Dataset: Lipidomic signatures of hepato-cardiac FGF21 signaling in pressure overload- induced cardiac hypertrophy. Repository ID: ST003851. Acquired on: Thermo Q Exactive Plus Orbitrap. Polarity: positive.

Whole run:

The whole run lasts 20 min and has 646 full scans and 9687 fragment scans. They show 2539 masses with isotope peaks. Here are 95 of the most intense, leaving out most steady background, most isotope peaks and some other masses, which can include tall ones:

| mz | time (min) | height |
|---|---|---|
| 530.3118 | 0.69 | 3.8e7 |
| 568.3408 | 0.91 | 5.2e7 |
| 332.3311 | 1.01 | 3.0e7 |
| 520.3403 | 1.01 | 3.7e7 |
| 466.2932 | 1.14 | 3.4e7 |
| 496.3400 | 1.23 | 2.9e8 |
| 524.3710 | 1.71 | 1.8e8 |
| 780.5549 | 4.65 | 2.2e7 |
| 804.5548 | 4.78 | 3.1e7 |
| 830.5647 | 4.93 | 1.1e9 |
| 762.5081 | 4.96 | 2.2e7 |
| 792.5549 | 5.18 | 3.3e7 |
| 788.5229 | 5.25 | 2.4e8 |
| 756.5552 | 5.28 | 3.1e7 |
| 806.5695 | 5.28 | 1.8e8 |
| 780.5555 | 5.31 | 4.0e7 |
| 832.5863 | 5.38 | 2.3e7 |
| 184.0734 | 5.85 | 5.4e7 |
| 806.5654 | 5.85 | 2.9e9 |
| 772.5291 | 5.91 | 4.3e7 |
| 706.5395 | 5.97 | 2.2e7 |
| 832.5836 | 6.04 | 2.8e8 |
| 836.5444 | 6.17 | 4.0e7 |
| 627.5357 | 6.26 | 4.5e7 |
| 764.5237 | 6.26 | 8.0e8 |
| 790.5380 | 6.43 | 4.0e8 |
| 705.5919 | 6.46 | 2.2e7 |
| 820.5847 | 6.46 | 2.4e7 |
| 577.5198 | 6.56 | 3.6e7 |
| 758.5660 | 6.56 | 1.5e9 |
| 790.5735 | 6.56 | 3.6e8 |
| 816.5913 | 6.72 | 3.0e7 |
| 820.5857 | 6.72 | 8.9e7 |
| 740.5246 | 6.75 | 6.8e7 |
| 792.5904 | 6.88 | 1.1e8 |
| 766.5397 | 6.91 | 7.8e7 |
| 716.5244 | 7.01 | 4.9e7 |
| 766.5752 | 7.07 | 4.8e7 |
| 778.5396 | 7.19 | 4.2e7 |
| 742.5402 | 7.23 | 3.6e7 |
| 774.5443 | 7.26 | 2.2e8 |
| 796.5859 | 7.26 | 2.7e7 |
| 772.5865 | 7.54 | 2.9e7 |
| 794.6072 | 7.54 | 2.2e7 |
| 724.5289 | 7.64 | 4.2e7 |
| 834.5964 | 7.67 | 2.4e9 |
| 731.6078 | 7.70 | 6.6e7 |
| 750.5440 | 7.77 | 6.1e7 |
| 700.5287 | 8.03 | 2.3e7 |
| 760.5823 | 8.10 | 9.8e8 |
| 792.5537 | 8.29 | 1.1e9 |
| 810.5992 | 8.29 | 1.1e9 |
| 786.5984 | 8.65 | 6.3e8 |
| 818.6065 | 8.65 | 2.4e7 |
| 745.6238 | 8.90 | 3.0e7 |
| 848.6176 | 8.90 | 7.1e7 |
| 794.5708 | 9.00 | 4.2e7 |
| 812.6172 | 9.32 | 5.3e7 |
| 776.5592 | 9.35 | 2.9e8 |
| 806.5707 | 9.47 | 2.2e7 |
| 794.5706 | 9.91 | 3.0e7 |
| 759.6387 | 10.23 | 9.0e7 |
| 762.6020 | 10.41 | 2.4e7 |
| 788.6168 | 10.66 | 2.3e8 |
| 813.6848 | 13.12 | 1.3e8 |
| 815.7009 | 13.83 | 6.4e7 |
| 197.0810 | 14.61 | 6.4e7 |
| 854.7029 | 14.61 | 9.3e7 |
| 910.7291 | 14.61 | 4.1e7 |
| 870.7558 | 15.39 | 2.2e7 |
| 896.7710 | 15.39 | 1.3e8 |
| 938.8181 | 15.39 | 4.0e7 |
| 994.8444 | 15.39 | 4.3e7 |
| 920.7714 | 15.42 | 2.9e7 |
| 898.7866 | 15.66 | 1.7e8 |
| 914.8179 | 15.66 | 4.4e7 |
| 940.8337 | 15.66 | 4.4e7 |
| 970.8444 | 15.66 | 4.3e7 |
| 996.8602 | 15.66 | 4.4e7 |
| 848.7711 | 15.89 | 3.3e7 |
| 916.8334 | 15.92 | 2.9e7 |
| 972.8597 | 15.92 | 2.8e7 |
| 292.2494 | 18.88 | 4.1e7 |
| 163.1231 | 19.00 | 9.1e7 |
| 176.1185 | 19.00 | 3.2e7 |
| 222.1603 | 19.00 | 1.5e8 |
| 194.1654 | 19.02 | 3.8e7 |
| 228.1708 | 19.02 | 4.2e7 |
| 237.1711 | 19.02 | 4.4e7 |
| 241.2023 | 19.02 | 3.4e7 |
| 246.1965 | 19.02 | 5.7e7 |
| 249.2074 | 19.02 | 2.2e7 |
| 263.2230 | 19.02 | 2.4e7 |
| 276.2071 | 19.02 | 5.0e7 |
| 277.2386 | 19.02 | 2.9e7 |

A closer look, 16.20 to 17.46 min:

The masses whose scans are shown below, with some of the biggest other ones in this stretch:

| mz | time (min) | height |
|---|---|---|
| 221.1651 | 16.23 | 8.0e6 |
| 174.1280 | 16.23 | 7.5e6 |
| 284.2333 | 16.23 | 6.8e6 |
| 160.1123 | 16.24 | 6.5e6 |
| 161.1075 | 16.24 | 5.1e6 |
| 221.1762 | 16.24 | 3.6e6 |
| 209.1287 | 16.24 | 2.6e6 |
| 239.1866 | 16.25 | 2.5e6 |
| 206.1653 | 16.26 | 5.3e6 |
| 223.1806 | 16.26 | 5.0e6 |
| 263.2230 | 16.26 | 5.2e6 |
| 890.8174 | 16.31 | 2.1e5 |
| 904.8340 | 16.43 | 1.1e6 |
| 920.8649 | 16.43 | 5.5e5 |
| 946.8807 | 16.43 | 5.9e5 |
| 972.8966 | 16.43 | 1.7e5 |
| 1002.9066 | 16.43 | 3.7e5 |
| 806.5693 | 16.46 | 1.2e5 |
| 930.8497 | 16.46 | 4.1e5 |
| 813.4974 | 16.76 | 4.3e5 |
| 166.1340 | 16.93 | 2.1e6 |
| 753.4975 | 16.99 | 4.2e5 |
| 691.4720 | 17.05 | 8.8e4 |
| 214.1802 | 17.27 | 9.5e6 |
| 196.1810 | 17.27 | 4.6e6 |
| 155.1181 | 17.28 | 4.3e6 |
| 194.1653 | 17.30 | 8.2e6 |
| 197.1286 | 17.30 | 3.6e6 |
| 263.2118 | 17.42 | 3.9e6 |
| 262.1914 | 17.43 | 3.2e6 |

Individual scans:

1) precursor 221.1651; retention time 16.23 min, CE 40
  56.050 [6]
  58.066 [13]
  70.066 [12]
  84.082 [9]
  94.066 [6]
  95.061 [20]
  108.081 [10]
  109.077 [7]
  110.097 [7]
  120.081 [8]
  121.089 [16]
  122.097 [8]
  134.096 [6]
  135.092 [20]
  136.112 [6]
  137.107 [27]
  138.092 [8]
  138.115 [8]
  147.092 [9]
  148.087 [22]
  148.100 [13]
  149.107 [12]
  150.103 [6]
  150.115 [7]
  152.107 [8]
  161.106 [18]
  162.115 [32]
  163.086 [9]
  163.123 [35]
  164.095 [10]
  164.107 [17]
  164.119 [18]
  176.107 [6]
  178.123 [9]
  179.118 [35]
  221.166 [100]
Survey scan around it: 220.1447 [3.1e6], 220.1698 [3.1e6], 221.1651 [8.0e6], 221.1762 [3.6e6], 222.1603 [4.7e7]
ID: Ion formula C13H21N2O+; adduct and structure open. This ion alone may not settle the call. (p = 0.92).
Peak formulas, by exact mass: 56.050 C3H6N+; 58.066 C3H8N+; 70.066 C4H8N+; 84.082 C5H10N+; 94.066 C6H8N+; 95.061 C5H7N2+; 108.081 C7H10N+; 109.077 C6H9N2+; 110.097 C7H12N+; 121.089 C8H11N+•; 136.112 C9H14N+; 137.107 C8H13N2+; 138.092 C8H12NO+; 147.092 C9H11N2+; 148.100 C9H12N2+•; 149.107 C9H13N2+; 150.115 C9H14N2+•; 152.107 C9H14NO+; 162.115 C10H14N2+•; 164.095 C9H12N2O+•; 164.107 C10H14NO+; 178.123 C11H16NO+; 221.166 C13H21N2O+ (precursor)

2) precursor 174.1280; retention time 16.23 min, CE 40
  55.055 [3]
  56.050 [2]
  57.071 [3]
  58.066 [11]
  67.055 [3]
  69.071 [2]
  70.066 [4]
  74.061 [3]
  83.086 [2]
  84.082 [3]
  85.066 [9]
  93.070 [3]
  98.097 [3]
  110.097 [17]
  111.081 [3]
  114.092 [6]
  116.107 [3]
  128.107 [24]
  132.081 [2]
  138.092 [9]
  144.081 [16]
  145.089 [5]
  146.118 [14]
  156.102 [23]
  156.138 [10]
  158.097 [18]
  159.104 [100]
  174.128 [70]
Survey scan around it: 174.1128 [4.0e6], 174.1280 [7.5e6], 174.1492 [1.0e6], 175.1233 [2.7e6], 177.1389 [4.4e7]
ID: Likely formula C12H15N ([M+H]+, ion C12H16N+). (p = 0.75).
Structure candidates for C12H15N [M+H]+, most likely first: 2,3,3,5-tetramethylindole, CC1=Nc2ccc(C)cc2C1(C)C, p=0.10; not listed, p=0.90
Peak formulas, by exact mass: 58.066 C3H8N+; 70.066 C4H8N+; 110.097 C7H12N+; 144.081 C10H10N+; 158.097 C11H12N+; 159.104 C11H13N+•; 174.128 C12H16N+ (precursor)

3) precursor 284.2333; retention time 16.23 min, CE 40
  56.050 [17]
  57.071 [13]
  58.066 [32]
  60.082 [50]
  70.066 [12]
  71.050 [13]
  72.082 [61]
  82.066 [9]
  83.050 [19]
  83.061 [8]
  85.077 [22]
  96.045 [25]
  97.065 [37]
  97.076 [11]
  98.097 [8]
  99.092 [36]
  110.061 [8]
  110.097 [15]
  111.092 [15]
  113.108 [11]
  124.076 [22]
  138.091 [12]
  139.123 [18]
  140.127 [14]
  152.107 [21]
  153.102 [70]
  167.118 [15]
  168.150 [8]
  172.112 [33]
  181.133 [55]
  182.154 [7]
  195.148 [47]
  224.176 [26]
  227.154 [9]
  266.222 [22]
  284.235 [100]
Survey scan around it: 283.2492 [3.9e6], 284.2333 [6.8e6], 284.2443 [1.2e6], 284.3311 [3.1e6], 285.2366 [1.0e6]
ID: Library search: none. No formula scored well. Low-mass fragments fit 113.108 C6H13N2+, 111.092 C6H11N2+, 110.097 C7H12N+, 110.061 C6H8NO+, 99.092 C5H11N2+, 98.097 C6H12N+, 97.076 C5H9N2+, 97.065 C6H9O+, 96.045 C5H6NO+, 85.077 C4H9N2+, 83.061 C4H7N2+, 83.050 C5H7O+, 82.066 C5H8N+, 72.082 C4H10N+, 71.050 C4H7O+, 70.066 C4H8N+, 60.082 C3H10N+, 58.066 C3H8N+, 57.071 C4H9+. Often a marker: 70.066 (proline immonium); isomers are possible. The spectrum may be mixed.

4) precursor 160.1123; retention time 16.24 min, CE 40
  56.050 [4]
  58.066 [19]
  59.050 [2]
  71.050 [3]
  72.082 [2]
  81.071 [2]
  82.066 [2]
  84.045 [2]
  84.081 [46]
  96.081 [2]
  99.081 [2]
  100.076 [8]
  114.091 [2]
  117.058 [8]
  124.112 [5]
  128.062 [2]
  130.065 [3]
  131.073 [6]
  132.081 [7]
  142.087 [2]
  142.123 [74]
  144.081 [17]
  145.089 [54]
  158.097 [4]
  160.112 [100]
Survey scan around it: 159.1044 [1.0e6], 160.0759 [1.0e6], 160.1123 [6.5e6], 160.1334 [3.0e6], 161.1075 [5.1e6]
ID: Likely formula C11H13N ([M+H]+, ion C11H14N+). (p = 0.86).
Peak formulas, by exact mass: 56.050 C3H6N+; 58.066 C3H8N+; 84.081 C5H10N+; 117.058 C8H7N+•; 132.081 C9H10N+; 144.081 C10H10N+; 145.089 C10H11N+•; 160.112 C11H14N+ (precursor)

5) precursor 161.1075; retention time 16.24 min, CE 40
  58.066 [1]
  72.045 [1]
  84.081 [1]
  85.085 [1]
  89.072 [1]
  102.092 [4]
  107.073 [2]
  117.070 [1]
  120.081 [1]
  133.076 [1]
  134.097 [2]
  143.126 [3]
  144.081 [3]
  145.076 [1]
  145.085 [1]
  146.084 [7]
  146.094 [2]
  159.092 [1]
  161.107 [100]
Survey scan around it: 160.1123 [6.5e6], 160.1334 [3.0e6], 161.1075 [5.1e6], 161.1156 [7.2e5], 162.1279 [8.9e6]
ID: Ion formula probably C10H13N2+. This spectrum alone may not be enough to confirm it. (p = 0.73).
Structure candidates for C10H12N2 [M+H]+, most likely first: Anatabine, C1=CCC(c2cccnc2)NC1, p=0.11; Tryptamine, NCCc1c[nH]c2ccccc12, p=0.03; not listed, p=0.86
Peak formulas, by exact mass: 58.066 C3H8N+; 84.081 C5H10N+; 107.073 C7H9N+•; 117.070 C9H9+; 133.076 C8H9N2+; 144.081 C10H10N+; 146.084 C9H10N2+•; 161.107 C10H13N2+ (precursor)

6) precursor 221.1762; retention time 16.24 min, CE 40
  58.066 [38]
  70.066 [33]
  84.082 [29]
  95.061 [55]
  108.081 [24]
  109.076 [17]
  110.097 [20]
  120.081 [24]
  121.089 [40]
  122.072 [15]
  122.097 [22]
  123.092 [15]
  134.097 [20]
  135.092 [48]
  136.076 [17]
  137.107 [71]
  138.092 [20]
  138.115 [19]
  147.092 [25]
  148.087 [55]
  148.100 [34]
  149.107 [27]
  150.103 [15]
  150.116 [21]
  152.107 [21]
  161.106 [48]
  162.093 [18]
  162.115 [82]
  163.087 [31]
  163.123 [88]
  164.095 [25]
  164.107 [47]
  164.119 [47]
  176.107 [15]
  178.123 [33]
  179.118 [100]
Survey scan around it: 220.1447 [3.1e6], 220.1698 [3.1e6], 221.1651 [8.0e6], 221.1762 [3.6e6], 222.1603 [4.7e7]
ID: Ion formula C12H21N4+; adduct and structure open. This ion alone may not settle the call. (p = 0.97) The spectrum may be mixed.
Peak formulas, by exact mass: 58.066 C3H8N+; 70.066 C4H8N+; 84.082 C5H10N+; 95.061 C5H7N2+; 108.081 C7H10N+; 109.076 C6H9N2+; 110.097 C7H12N+; 121.089 C8H11N+•; 122.072 C6H8N3+; 123.092 C7H11N2+; 136.076 C6H8N4+•; 137.107 C8H13N2+; 138.092 C6H10N4+•; 147.092 C9H11N2+; 148.087 C8H10N3+; 148.100 C9H12N2+•; 149.107 C9H13N2+; 150.103 C8H12N3+; 150.116 C9H14N2+•; 152.107 C7H12N4+•; 162.115 C10H14N2+•; 163.123 C10H15N2+; 164.107 C8H12N4+•; 164.119 C9H14N3+; 178.123 C9H14N4+•

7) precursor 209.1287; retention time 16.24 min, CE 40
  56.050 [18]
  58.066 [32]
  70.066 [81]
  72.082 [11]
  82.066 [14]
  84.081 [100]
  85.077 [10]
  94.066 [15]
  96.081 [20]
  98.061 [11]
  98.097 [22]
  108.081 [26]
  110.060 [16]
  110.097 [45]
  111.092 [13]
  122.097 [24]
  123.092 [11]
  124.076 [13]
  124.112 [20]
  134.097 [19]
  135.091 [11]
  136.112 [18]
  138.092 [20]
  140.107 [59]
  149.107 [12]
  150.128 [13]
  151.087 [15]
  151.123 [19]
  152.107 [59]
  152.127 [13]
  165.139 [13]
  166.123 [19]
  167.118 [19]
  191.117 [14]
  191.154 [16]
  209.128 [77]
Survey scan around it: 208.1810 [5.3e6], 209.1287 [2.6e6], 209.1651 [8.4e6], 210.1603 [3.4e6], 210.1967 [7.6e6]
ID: Ion formula probably C11H17N2O2+. This ion alone may not settle the call. (p = 0.71) The spectrum may be mixed.
Peak formulas, by exact mass: 56.050 C3H6N+; 58.066 C3H8N+; 70.066 C4H8N+; 72.082 C4H10N+; 82.066 C5H8N+; 84.081 C5H10N+; 85.077 C4H9N2+; 94.066 C6H8N+; 96.081 C6H10N+; 98.061 C5H8NO+; 98.097 C6H12N+; 108.081 C7H10N+; 110.060 C6H8NO+; 110.097 C7H12N+; 111.092 C6H11N2+; 123.092 C7H11N2+; 124.076 C7H10NO+; 124.112 C8H14N+; 136.112 C9H14N+; 138.092 C8H12NO+; 140.107 C8H14NO+; 150.128 C10H16N+; 151.087 C8H11N2O+; 151.123 C9H15N2+; 152.107 C9H14NO+; 165.139 C10H17N2+; 166.123 C10H16NO+; 209.128 C11H17N2O2+ (precursor)

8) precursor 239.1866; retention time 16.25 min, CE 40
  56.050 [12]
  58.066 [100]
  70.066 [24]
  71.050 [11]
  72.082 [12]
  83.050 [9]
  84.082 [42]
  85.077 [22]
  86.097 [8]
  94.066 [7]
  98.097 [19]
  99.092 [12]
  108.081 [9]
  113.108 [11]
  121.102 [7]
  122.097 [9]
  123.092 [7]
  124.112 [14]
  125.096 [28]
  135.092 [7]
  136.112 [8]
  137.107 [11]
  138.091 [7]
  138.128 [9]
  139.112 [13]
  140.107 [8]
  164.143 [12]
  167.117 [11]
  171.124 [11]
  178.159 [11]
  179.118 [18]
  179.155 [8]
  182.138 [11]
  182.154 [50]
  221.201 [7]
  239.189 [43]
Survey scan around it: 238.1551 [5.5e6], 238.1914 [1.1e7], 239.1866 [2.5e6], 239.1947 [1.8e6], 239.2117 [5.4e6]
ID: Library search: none. Candidate ion formulas, none certain: C12H23N4O+, score 0.34. Low-mass fragments fit 138.128 C9H16N+, 136.112 C9H14N+, 124.112 C8H14N+, 123.092 C7H11N2+, 113.108 C6H13N2+, 108.081 C7H10N+, 99.092 C5H11N2+, 98.097 C6H12N+, 94.066 C6H8N+, 86.097 C5H12N+, 85.077 C4H9N2+, 84.082 C5H10N+, 72.082 C4H10N+, 70.066 C4H8N+, 58.066 C3H8N+. Often a marker: 84.082 (lysine or pipecolate immonium), 70.066 (proline immonium); isomers are possible. The spectrum may be mixed.

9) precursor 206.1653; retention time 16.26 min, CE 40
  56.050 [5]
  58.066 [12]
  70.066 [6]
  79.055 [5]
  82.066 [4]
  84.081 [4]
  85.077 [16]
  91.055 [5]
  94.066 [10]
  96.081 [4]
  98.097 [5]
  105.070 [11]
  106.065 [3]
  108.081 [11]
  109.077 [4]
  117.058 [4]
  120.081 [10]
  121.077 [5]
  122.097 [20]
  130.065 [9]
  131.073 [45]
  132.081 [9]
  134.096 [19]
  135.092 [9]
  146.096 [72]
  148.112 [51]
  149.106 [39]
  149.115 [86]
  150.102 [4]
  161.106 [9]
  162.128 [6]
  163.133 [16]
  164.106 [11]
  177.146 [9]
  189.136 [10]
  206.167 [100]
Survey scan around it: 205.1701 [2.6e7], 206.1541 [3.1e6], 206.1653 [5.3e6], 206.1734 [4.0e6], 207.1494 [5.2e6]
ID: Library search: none. No formula scored well. Low-mass fragments fit 132.081 C9H10N+, 121.077 C7H9N2+, 108.081 C7H10N+, 105.070 C8H9+, 98.097 C6H12N+, 94.066 C6H8N+, 91.055 C7H7+, 85.077 C4H9N2+, 82.066 C5H8N+, 79.055 C6H7+, 70.066 C4H8N+, 58.066 C3H8N+. The spectrum may be mixed.

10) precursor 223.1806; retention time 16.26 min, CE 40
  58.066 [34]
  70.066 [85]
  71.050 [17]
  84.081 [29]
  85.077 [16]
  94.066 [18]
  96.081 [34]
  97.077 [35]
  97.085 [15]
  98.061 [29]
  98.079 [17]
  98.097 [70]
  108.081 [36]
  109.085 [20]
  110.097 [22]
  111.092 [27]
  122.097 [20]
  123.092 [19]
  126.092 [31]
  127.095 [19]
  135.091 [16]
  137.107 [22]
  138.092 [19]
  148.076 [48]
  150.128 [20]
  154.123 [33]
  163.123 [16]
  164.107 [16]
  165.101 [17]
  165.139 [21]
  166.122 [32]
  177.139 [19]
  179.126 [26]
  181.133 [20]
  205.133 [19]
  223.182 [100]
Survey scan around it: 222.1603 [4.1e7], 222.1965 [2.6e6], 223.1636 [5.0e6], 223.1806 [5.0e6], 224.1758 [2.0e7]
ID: Ion formula probably C13H23N2O+. This ion alone may not settle the call. (p = 0.90) The spectrum may be mixed.
Peak formulas, by exact mass: 58.066 C3H8N+; 70.066 C4H8N+; 71.050 C4H7O+; 84.081 C5H10N+; 85.077 C4H9N2+; 94.066 C6H8N+; 96.081 C6H10N+; 97.077 C5H9N2+; 98.061 C5H8NO+; 98.097 C6H12N+; 108.081 C7H10N+; 110.097 C7H12N+; 111.092 C6H11N2+; 123.092 C7H11N2+; 126.092 C7H12NO+; 138.092 C8H12NO+; 150.128 C10H16N+; 154.123 C9H16NO+; 164.107 C10H14NO+; 165.139 C10H17N2+; 177.139 C11H17N2+; 223.182 C13H23N2O+ (precursor)

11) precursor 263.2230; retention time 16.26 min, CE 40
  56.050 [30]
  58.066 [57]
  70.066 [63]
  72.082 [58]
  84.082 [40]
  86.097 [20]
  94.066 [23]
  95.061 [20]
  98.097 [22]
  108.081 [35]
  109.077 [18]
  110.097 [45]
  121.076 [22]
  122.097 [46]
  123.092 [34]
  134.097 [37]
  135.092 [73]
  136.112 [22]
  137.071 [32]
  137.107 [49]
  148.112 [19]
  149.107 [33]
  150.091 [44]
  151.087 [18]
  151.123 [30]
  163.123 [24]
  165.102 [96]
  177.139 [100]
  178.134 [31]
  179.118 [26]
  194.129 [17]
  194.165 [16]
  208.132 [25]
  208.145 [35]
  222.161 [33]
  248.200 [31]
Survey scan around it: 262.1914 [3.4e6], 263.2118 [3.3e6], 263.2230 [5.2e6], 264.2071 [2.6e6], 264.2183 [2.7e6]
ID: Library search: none. No formula scored well. Low-mass fragments fit 163.123 C10H15N2+, 151.123 C9H15N2+, 148.112 C10H14N+, 136.112 C9H14N+, 123.092 C7H11N2+, 121.076 C7H9N2+, 110.097 C7H12N+, 109.077 C6H9N2+, 108.081 C7H10N+, 98.097 C6H12N+, 95.061 C5H7N2+, 94.066 C6H8N+, 86.097 C5H12N+, 84.082 C5H10N+, 72.082 C4H10N+, 70.066 C4H8N+, 58.066 C3H8N+. Often a marker: 86.097 (leucine or isoleucine immonium), 84.082 (lysine or pipecolate immonium), 70.066 (proline immonium); isomers are possible. The spectrum may be mixed.

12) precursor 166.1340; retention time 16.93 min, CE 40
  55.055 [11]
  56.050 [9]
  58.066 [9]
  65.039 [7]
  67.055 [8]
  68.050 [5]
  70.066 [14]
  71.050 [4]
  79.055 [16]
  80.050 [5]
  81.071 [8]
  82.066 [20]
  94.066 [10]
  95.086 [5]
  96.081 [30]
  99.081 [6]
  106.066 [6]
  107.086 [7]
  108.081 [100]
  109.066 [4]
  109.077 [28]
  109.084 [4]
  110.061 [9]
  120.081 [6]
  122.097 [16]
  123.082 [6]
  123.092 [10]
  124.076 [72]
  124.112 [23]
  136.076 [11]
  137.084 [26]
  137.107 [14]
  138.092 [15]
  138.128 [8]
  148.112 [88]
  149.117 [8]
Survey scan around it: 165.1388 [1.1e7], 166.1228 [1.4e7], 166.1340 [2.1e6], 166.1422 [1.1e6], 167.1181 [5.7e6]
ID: Likely formula C9H15N3 ([M+H]+, ion C9H16N3+). (p = 0.71) The spectrum may be mixed.
Peak formulas, by exact mass: 55.055 C4H7+; 56.050 C3H6N+; 58.066 C3H8N+; 65.039 C5H5+; 67.055 C5H7+; 68.050 C4H6N+; 70.066 C4H8N+; 79.055 C6H7+; 80.050 C5H6N+; 81.071 C6H9+; 82.066 C5H8N+; 94.066 C6H8N+; 95.086 C7H11+; 96.081 C6H10N+; 106.066 C7H8N+; 107.086 C8H11+; 108.081 C7H10N+; 109.077 C6H9N2+; 123.092 C7H11N2+; 124.112 C8H14N+

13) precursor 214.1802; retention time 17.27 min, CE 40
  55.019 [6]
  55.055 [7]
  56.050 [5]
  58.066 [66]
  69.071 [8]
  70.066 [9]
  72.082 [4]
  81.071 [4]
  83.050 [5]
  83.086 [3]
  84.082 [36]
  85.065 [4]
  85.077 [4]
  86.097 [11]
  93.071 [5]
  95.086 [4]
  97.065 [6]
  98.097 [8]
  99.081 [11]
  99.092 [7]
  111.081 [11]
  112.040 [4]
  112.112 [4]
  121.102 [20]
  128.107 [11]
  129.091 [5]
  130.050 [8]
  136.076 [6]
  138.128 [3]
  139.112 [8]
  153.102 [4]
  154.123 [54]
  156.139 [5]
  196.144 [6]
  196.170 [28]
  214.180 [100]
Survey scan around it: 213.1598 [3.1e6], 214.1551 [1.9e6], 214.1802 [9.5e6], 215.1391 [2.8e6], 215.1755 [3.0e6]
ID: Ion formula C12H24NO2+; adduct and structure open. (p = 0.99).
Peak formulas, by exact mass: 55.019 C3H3O+; 55.055 C4H7+; 56.050 C3H6N+; 58.066 C3H8N+; 69.071 C5H9+; 70.066 C4H8N+; 72.082 C4H10N+; 81.071 C6H9+; 83.050 C5H7O+; 83.086 C6H11+; 84.082 C5H10N+; 85.065 C5H9O+; 86.097 C5H12N+; 93.071 C7H9+; 95.086 C7H11+; 97.065 C6H9O+; 98.097 C6H12N+; 99.081 C6H11O+; 111.081 C7H11O+; 112.112 C7H14N+; 121.102 C9H13+; 128.107 C7H14NO+; 129.091 C7H13O2+; 138.128 C9H16N+; 139.112 C9H15O+; 154.123 C9H16NO+; 156.139 C9H18NO+; 214.180 C12H24NO2+ (precursor)

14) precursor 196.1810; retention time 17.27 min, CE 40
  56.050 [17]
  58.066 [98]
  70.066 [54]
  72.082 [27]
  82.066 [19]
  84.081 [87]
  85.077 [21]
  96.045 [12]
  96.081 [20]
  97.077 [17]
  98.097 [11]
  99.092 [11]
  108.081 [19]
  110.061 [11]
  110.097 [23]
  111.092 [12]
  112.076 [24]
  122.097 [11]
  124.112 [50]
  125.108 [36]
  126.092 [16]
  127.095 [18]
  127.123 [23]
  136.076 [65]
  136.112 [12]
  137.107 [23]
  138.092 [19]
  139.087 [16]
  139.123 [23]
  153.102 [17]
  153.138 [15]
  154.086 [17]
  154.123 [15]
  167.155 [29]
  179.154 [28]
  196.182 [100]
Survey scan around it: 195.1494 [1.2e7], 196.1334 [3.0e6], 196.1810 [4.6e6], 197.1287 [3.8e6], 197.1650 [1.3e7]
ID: Ion formula C11H22N3+; adduct and structure open. (p = 0.91).
Peak formulas, by exact mass: 56.050 C3H6N+; 58.066 C3H8N+; 70.066 C4H8N+; 72.082 C4H10N+; 82.066 C5H8N+; 84.081 C5H10N+; 85.077 C4H9N2+; 96.081 C6H10N+; 97.077 C5H9N2+; 98.097 C6H12N+; 99.092 C5H11N2+; 108.081 C7H10N+; 110.097 C7H12N+; 111.092 C6H11N2+; 124.112 C8H14N+; 125.108 C7H13N2+; 127.123 C7H15N2+; 136.112 C9H14N+; 137.107 C8H13N2+; 139.123 C8H15N2+; 153.138 C9H17N2+; 167.155 C10H19N2+; 179.154 C11H19N2+; 196.182 C11H22N3+ (precursor)

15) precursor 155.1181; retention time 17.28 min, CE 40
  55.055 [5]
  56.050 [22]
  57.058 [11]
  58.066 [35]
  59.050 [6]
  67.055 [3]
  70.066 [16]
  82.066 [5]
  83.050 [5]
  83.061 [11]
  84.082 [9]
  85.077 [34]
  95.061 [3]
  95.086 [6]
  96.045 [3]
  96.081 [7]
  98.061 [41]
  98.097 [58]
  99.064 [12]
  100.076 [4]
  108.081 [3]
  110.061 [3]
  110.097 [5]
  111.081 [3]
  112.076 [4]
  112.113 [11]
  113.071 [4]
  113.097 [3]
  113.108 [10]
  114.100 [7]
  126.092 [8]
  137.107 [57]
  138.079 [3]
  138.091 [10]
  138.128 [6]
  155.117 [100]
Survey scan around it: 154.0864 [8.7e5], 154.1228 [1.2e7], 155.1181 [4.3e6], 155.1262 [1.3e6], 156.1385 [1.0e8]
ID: Ion formula C8H15N2O+; adduct and structure open. (p = 0.99).
Peak formulas, by exact mass: 55.055 C4H7+; 56.050 C3H6N+; 58.066 C3H8N+; 59.050 C3H7O+; 67.055 C5H7+; 70.066 C4H8N+; 82.066 C5H8N+; 83.050 C5H7O+; 83.061 C4H7N2+; 84.082 C5H10N+; 85.077 C4H9N2+; 95.061 C5H7N2+; 95.086 C7H11+; 96.045 C5H6NO+; 96.081 C6H10N+; 98.061 C5H8NO+; 98.097 C6H12N+; 100.076 C5H10NO+; 108.081 C7H10N+; 110.061 C6H8NO+; 110.097 C7H12N+; 111.081 C7H11O+; 112.076 C6H10NO+; 112.113 C7H14N+; 113.071 C5H9N2O+; 113.097 C7H13O+; 113.108 C6H13N2+; 126.092 C7H12NO+; 137.107 C8H13N2+; 138.091 C8H12NO+; 155.117 C8H15N2O+ (precursor)

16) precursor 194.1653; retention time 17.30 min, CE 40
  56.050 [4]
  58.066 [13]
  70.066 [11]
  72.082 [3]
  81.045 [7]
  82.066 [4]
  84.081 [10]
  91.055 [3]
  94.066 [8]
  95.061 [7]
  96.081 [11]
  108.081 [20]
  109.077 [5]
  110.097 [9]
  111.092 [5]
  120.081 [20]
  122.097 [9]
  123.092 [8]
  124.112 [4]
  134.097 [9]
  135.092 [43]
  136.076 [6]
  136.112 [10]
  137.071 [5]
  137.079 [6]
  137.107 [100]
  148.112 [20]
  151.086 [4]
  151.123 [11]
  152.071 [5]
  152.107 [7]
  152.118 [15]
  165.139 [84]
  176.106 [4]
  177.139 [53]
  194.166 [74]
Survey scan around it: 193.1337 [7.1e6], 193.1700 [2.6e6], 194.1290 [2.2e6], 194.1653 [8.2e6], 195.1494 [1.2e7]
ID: Ion formula C11H20N3+; adduct and structure open. (p = 0.99).
Peak formulas, by exact mass: 56.050 C3H6N+; 58.066 C3H8N+; 70.066 C4H8N+; 81.045 C4H5N2+; 84.081 C5H10N+; 94.066 C6H8N+; 95.061 C5H7N2+; 96.081 C6H10N+; 108.081 C7H10N+; 109.077 C6H9N2+; 110.097 C7H12N+; 111.092 C6H11N2+; 123.092 C7H11N2+; 124.112 C8H14N+; 136.112 C9H14N+; 137.107 C8H13N2+; 148.112 C10H14N+; 152.118 C8H14N3+; 165.139 C10H17N2+; 194.166 C11H20N3+ (precursor)

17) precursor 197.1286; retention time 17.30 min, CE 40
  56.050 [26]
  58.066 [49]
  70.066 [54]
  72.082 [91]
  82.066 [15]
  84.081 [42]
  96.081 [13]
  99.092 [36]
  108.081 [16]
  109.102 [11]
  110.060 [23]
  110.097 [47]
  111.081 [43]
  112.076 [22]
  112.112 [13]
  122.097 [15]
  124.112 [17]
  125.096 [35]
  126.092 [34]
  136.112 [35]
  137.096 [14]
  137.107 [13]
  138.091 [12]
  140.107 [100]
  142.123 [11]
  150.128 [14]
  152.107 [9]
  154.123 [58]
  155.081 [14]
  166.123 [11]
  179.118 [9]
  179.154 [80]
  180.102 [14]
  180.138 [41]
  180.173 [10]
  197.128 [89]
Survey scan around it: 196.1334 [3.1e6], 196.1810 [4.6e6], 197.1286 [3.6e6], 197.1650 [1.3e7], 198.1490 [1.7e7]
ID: Ion formula C10H17N2O2+; adduct and structure open. (p = 0.95).
Peak formulas, by exact mass: 56.050 C3H6N+; 58.066 C3H8N+; 70.066 C4H8N+; 72.082 C4H10N+; 82.066 C5H8N+; 84.081 C5H10N+; 96.081 C6H10N+; 99.092 C5H11N2+; 108.081 C7H10N+; 109.102 C8H13+; 110.060 C6H8NO+; 110.097 C7H12N+; 111.081 C7H11O+; 112.076 C6H10NO+; 112.112 C7H14N+; 124.112 C8H14N+; 125.096 C8H13O+; 126.092 C7H12NO+; 136.112 C9H14N+; 137.096 C9H13O+; 137.107 C8H13N2+; 138.091 C8H12NO+; 140.107 C8H14NO+; 142.123 C8H16NO+; 154.123 C9H16NO+; 179.118 C10H15N2O+; 180.102 C10H14NO2+; 197.128 C10H17N2O2+ (precursor)

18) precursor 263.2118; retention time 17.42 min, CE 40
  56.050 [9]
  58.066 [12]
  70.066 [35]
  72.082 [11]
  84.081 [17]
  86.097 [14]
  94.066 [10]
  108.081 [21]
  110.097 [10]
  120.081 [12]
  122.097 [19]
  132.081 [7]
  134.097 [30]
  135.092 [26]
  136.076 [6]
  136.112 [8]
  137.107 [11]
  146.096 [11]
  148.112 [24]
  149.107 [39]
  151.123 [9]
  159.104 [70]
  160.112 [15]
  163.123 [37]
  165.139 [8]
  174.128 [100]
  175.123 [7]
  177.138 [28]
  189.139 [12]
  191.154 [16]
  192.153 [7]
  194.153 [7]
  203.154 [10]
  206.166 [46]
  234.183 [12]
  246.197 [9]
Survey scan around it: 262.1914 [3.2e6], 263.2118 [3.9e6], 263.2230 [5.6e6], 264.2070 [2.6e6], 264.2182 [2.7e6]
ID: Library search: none. No formula scored well. Low-mass fragments fit 151.123 C9H15N2+, 132.081 C9H10N+, 110.097 C7H12N+, 108.081 C7H10N+, 94.066 C6H8N+, 86.097 C5H12N+, 84.081 C5H10N+, 72.082 C4H10N+, 70.066 C4H8N+, 58.066 C3H8N+, 56.050 C3H6N+. Often a marker: 84.081 (lysine or pipecolate immonium), 70.066 (proline immonium); isomers are possible. The spectrum may be mixed.

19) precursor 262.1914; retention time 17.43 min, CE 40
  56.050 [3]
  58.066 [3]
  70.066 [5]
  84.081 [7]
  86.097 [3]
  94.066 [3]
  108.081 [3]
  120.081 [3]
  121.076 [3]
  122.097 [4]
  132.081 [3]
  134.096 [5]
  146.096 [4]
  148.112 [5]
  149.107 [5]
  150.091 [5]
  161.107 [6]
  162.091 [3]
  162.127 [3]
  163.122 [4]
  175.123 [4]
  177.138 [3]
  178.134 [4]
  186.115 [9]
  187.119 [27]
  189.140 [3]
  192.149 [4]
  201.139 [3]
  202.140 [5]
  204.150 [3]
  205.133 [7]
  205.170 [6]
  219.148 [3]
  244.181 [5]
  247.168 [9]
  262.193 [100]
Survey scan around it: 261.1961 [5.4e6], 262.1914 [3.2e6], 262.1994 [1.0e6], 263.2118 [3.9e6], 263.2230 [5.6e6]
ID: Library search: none. No formula scored well. Low-mass fragments fit 132.081 C9H10N+, 121.076 C7H9N2+, 108.081 C7H10N+, 94.066 C6H8N+, 86.097 C5H12N+, 84.081 C5H10N+, 70.066 C4H8N+, 58.066 C3H8N+, 56.050 C3H6N+. Often a marker: 84.081 (lysine or pipecolate immonium), 70.066 (proline immonium); isomers are possible. The spectrum may be mixed.

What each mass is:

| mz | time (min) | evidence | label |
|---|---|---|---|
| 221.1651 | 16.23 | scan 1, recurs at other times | probably C13H21N2O+ (perhaps background, or a peak's tail) |
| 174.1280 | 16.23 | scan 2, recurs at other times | probably C12H15N [M+H]+ (perhaps background, or a peak's tail) |
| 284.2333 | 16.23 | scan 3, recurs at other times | unlabelled (perhaps background, or a peak's tail) |
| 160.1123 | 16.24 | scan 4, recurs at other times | probably C11H13N [M+H]+ (perhaps background, or a peak's tail) |
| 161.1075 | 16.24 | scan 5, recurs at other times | tentatively C10H13N2+ (perhaps background, or a peak's tail) |
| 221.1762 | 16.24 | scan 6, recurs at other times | probably C12H21N4+ (the spectrum may be mixed) (perhaps background, or a peak's tail) |
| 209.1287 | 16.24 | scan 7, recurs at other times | tentatively C11H17N2O2+ (the spectrum may be mixed) (perhaps background, or a peak's tail) |
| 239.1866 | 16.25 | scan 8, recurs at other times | unlabelled (perhaps background, or a peak's tail) |
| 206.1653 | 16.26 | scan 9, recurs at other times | unlabelled (perhaps background, or a peak's tail) |
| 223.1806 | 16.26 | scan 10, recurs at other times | tentatively C13H23N2O+ (the spectrum may be mixed) (perhaps background, or a peak's tail) |
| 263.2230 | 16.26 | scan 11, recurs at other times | unlabelled (perhaps background, or a peak's tail) |
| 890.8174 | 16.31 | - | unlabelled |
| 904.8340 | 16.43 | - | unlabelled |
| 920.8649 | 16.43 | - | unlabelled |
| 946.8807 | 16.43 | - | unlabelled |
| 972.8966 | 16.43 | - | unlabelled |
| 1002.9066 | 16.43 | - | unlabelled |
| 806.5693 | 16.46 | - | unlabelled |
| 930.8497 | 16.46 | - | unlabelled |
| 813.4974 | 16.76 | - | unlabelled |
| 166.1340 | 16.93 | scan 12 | probably C9H15N3 [M+H]+ (the spectrum may be mixed) |
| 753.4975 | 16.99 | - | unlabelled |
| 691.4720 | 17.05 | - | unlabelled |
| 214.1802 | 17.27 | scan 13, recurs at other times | C12H24NO2+ (perhaps background, or a peak's tail) |
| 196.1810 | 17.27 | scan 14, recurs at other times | C11H22N3+ (perhaps background, or a peak's tail) |
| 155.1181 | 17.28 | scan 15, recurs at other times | C8H15N2O+ (perhaps background, or a peak's tail) |
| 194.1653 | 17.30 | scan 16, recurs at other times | C11H20N3+ (perhaps background, or a peak's tail) |
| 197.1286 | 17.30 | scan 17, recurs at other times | C10H17N2O2+ (perhaps background, or a peak's tail) |
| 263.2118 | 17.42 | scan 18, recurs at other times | unlabelled (perhaps background, or a peak's tail) |
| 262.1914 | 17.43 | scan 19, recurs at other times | unlabelled (perhaps background, or a peak's tail) |